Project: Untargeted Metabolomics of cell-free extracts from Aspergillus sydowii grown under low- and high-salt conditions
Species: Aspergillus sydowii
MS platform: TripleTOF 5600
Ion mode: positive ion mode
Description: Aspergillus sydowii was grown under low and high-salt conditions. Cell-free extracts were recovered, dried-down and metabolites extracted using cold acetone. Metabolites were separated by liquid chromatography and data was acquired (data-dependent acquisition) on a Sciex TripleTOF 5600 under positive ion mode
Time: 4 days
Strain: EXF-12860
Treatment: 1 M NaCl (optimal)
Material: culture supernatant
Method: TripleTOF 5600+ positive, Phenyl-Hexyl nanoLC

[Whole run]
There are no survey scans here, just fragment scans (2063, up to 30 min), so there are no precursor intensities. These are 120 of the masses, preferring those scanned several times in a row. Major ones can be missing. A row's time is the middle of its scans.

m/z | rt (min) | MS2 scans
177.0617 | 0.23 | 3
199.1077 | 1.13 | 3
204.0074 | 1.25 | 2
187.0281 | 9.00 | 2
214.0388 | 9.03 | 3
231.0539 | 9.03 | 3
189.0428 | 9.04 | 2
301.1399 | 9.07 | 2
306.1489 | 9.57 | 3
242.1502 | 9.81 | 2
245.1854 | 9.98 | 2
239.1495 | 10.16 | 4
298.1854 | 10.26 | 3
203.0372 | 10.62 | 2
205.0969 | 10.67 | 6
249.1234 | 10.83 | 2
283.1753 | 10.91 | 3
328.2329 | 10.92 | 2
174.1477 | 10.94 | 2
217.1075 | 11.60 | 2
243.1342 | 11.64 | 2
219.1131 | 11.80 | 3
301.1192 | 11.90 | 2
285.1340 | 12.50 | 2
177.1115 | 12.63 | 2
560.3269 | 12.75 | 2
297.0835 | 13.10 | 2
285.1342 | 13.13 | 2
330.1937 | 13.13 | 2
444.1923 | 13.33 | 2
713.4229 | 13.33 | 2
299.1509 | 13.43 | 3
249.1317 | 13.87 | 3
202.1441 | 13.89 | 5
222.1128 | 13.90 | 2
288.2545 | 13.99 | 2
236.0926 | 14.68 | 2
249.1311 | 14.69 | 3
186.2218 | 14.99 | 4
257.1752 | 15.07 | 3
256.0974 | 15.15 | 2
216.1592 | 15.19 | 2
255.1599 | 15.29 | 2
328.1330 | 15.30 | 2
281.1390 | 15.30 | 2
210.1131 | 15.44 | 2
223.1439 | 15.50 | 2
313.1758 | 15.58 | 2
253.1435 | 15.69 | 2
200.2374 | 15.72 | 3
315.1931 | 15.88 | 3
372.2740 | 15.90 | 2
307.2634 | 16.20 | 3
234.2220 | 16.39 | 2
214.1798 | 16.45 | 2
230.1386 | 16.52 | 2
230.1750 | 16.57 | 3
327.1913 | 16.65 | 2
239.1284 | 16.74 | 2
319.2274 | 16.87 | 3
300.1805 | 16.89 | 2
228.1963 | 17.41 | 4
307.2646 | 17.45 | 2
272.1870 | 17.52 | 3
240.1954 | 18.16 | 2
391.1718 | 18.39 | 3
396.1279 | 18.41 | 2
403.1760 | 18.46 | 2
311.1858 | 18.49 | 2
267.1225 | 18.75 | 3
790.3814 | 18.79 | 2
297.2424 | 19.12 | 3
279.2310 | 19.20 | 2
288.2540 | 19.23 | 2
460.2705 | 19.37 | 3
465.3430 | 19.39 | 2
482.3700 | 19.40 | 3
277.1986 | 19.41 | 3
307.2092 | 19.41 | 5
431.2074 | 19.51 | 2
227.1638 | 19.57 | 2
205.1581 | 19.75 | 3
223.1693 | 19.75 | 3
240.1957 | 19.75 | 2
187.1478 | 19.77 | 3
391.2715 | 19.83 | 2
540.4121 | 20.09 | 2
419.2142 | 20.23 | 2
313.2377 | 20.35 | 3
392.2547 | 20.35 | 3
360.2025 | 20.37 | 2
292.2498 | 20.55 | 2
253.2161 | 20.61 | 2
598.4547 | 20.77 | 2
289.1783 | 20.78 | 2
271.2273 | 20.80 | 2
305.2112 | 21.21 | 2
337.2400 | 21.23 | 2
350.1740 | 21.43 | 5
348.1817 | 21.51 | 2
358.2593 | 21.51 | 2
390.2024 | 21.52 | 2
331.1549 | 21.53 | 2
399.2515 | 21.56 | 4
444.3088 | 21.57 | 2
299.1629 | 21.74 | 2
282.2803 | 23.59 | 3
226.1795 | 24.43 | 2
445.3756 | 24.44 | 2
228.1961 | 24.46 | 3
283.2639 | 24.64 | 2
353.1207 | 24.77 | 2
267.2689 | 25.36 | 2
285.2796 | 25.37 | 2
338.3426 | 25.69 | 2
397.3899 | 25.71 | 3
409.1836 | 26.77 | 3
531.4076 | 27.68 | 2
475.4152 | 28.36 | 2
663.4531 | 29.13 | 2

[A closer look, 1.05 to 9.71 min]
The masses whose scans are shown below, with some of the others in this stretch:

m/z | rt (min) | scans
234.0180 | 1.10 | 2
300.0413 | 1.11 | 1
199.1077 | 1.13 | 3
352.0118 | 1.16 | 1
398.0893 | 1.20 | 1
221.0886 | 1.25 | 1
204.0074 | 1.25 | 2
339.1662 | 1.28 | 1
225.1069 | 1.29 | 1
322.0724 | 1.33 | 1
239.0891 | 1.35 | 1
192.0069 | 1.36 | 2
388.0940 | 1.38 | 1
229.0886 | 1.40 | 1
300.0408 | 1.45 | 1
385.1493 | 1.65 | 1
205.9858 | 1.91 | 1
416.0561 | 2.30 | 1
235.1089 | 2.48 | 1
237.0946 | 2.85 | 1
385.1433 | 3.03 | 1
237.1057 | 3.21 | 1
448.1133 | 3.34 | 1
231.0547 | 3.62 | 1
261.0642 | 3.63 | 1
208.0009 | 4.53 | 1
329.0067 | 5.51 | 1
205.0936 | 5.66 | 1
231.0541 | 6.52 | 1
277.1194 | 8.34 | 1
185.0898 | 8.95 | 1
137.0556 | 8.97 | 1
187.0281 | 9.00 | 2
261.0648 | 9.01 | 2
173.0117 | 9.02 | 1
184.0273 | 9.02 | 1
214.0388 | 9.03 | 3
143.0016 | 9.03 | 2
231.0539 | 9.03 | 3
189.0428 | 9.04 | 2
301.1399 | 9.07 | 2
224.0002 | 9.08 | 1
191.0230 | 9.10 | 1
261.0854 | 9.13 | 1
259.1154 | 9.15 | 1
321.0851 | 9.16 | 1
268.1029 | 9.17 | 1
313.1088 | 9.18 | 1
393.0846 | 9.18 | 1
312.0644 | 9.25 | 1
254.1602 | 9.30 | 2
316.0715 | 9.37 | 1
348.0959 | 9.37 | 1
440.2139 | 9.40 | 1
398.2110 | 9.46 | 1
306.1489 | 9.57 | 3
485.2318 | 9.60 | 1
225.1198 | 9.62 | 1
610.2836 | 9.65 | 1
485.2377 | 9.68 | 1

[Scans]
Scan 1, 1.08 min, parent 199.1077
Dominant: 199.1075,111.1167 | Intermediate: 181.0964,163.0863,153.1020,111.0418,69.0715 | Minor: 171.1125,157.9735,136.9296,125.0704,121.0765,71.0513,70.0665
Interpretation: C9H15N2O3+; most likely C9H14N2O3 as [M+H]+. No structure assigned.
Peak formulas, by exact mass: 199.1075 precursor; 181.0964 C9H13N2O2+; 171.1125 C8H15N2O2+; 163.0863 C9H11N2O+; 153.1020 C8H13N2O+; 125.0704 C6H9N2O+; 121.0765 C7H9N2+; 111.1167 C8H15+; 70.0665 C4H8N+

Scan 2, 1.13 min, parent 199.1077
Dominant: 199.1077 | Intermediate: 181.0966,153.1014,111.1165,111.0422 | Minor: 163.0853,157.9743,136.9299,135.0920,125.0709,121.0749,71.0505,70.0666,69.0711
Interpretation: C9H15N2O3+; most likely C9H14N2O3 as [M+H]+. No structure assigned.
Peak formulas, by exact mass: 199.1077 precursor; 181.0966 C9H13N2O2+; 153.1014 C8H13N2O+; 135.0920 C8H11N2+; 125.0709 C6H9N2O+; 121.0749 C7H9N2+; 111.1165 C8H15+; 71.0505 C4H7O+; 69.0711 C5H9+

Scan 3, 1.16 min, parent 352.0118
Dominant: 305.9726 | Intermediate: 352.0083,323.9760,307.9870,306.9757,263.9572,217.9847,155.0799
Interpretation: No confident match or formula.

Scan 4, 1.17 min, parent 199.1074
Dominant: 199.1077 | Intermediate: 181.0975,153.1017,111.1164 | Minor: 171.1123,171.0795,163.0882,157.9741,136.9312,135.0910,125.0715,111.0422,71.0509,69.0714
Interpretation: C9H15N2O3+; most likely C9H14N2O3 as [M+H]+. No structure assigned.
Peak formulas, by exact mass: 199.1077 precursor; 181.0975 C9H13N2O2+; 171.1123 C8H15N2O2+; 163.0882 C9H11N2O+; 153.1017 C8H13N2O+; 135.0910 C8H11N2+; 125.0715 C6H9N2O+; 111.1164 C8H15+

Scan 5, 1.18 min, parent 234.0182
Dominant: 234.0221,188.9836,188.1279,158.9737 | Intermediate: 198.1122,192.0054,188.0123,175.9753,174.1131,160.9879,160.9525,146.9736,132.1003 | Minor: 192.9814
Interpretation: Likely inorganic or metal-containing ion.

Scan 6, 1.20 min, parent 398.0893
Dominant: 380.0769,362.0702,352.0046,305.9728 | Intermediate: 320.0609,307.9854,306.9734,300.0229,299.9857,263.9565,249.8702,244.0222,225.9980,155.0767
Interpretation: Mass differences fit H2O to 380.0769, 2 H2O to 362.0702.

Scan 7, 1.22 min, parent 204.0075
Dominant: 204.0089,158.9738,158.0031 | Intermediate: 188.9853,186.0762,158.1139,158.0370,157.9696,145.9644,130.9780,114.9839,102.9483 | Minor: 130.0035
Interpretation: Likely inorganic or metal-containing ion.

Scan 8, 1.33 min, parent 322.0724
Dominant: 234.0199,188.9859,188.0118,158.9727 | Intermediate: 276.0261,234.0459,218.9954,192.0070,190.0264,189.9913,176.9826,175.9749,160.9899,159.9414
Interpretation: Tentative formulas, best first: C13H17NNaO5S+, score 0.09.

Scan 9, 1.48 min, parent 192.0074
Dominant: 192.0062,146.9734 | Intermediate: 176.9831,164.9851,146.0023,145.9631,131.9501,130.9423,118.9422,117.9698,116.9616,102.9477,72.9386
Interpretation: Likely inorganic or metal-containing ion.

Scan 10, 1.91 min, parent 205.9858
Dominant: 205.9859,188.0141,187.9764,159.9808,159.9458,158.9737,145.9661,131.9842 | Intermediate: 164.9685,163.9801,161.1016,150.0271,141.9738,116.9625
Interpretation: Likely inorganic or metal-containing ion.

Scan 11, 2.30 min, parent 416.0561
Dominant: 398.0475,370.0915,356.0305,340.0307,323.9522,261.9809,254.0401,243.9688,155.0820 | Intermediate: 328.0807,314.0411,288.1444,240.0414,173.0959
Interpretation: Formula only (level 4): C16H10FN7O4S, [M+H]+.
Peak formulas, by exact mass: 398.0475 C16H9FN7O3S+; 340.0307 C15H7FN5O2S+

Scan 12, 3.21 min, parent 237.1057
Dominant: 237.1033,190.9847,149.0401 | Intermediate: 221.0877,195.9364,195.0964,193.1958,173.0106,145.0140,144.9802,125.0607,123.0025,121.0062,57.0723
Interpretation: Mass differences fit C2H2O to 195.0964.

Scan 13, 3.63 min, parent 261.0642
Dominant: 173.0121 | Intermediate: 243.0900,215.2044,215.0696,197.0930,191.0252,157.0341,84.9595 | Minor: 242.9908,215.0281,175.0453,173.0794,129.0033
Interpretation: Tentative formulas, best first: C7H19O6P2+, score 0.19.

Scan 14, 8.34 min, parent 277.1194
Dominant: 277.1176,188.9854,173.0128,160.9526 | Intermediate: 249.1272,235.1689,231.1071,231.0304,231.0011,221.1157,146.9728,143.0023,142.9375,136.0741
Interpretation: Best ion formula, uncertain: C14H17N2O4+. The call may need more than this one scan.

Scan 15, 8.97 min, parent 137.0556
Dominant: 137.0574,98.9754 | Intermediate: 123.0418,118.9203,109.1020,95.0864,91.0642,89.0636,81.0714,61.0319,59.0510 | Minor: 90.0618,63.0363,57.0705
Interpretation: No confident match or formula.

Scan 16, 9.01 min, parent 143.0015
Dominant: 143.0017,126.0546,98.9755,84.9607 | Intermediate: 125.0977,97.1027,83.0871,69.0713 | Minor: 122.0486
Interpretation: Unassigned.

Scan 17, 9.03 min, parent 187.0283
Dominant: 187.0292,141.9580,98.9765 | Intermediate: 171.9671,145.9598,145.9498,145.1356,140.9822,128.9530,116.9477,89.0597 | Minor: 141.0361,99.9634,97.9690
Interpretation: Likely inorganic or metal-containing ion.

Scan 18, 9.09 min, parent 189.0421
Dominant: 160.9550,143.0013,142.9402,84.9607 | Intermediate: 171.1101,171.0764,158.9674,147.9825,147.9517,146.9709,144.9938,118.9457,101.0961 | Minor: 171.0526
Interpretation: Likely metal adduct ion.

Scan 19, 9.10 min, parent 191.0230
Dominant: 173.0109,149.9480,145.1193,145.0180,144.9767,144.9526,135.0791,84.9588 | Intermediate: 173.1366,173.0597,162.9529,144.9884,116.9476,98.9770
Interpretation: Mass differences fit CH2O2 to 145.0180.

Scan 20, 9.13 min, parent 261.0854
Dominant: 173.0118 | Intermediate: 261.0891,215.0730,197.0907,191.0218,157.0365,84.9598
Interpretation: Tentative formulas, best first: C13H13N2O4+, score 0.10.

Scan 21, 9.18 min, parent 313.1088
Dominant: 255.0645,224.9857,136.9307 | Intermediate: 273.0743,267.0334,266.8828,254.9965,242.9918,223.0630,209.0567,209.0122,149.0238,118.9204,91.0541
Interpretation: Best ion formula, uncertain: C18H17O5+. A better scan would help confirm this. Some main peaks are unassigned, so the spectrum may be mixed.

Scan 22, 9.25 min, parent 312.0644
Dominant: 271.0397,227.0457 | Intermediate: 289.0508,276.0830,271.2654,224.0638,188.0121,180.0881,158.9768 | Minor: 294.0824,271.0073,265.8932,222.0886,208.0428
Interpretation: Tentative formulas, best first: C12H14N3O5S+, score 0.27.

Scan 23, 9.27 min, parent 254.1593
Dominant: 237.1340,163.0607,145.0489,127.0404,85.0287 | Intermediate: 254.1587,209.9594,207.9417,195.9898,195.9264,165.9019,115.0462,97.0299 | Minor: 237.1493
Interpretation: C10H24NO6+; most likely C10H20O6 as [M+NH4]+. No structure assigned. Some main peaks are unassigned, so the spectrum may be mixed.

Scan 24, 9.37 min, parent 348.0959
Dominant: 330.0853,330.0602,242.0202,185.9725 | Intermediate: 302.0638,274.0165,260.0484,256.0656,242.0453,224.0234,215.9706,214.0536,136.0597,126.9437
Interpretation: Mass differences fit H2O to 330.0853.

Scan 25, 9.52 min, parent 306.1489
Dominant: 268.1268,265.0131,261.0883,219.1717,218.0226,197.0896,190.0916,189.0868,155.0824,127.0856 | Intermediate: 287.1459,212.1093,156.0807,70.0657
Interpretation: Low-mass fragments fit 156.0807 C11H10N+, 70.0657 C4H8N+. Often a marker: 70.0657 (proline immonium); isomers are possible.

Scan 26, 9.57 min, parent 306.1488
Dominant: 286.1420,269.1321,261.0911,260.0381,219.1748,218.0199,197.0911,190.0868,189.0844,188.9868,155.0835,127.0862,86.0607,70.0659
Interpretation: Mass differences fit HF to 286.1420, C2H7N to 261.0911. Low-mass fragments fit 86.0607 C4H8NO+, 70.0659 C4H8N+. Often a marker: 70.0659 (proline immonium); isomers are possible.

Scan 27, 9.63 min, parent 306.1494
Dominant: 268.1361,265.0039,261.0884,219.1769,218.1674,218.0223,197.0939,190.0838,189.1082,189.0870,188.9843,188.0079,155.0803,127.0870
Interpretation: Unassigned.

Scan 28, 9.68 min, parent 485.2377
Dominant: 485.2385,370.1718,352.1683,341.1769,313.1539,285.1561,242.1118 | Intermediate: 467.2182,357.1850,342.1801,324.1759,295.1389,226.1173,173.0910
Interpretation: C20H33N6O8+; most likely C20H32N6O8 as [M+H]+. No structure assigned. Class: Polypeptides. A better scan would help confirm this.
Peak formulas, by exact mass: 485.2385 precursor; 370.1718 C15H24N5O6+; 341.1769 C10H25N6O7+; 324.1759 C12H26N3O7+; 313.1539 C18H21N2O3+
Structure candidates for C20H32N6O8 [M+H]+, most likely first: CC(NC(=O)C1CCCN1C(=O)CNC(=O)C(N)CO)C(=O)NCC(=O)N1CCCC1C(=O)O (in silico), p=0.18; none of these, p=0.82

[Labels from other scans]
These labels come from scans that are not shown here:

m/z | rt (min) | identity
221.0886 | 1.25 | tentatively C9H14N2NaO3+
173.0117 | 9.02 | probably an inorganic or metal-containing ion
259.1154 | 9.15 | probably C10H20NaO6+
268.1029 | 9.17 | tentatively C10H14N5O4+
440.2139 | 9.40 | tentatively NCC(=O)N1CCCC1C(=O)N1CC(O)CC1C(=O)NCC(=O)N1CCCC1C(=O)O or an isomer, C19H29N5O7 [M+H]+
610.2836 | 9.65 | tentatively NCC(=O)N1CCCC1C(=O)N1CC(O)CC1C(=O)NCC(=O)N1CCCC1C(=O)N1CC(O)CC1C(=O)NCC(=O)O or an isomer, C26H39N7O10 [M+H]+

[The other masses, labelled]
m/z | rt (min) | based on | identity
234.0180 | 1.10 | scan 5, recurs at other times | probably an inorganic or metal-containing ion (perhaps background, or a peak's tail)
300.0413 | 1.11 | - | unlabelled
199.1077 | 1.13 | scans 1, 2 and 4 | probably C9H14N2O3 [M+H]+
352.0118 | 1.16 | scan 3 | unlabelled
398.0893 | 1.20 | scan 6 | unlabelled
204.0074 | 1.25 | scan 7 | probably an inorganic or metal-containing ion
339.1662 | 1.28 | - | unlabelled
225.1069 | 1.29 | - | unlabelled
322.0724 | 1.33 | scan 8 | unlabelled
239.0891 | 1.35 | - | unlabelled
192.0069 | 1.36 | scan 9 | probably an inorganic or metal-containing ion
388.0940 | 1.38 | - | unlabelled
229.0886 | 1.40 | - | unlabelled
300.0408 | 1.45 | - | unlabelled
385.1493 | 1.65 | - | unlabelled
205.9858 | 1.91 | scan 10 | probably an inorganic or metal-containing ion
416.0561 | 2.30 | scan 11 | probably C16H10FN7O4S [M+H]+
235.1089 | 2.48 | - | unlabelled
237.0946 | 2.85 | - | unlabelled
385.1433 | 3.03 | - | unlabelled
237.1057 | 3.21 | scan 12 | unlabelled
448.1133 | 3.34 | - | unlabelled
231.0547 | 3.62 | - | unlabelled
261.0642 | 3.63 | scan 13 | unlabelled
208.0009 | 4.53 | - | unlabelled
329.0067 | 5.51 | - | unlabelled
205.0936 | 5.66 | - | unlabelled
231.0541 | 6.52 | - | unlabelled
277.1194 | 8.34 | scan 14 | tentatively C14H17N2O4+
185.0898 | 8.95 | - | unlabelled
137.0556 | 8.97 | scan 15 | unlabelled
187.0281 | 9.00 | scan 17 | probably an inorganic or metal-containing ion
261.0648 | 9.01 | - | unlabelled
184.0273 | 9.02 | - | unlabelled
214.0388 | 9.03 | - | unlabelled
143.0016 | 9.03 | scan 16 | unlabelled
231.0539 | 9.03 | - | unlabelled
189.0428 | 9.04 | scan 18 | probably a metal adduct ion
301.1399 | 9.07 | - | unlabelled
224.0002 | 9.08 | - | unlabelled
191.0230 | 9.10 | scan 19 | unlabelled
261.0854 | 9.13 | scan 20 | unlabelled
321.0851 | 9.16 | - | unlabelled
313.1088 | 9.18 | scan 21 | tentatively C18H17O5+ (the spectrum may be mixed)
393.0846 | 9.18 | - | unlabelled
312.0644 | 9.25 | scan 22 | unlabelled
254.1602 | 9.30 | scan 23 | probably C10H20O6 [M+NH4]+ (the spectrum may be mixed)
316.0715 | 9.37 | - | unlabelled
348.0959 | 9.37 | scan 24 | unlabelled
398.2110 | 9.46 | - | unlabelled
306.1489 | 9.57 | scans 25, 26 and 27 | unlabelled
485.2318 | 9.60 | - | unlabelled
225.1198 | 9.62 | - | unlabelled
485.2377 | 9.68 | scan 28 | probably C20H32N6O8 [M+H]+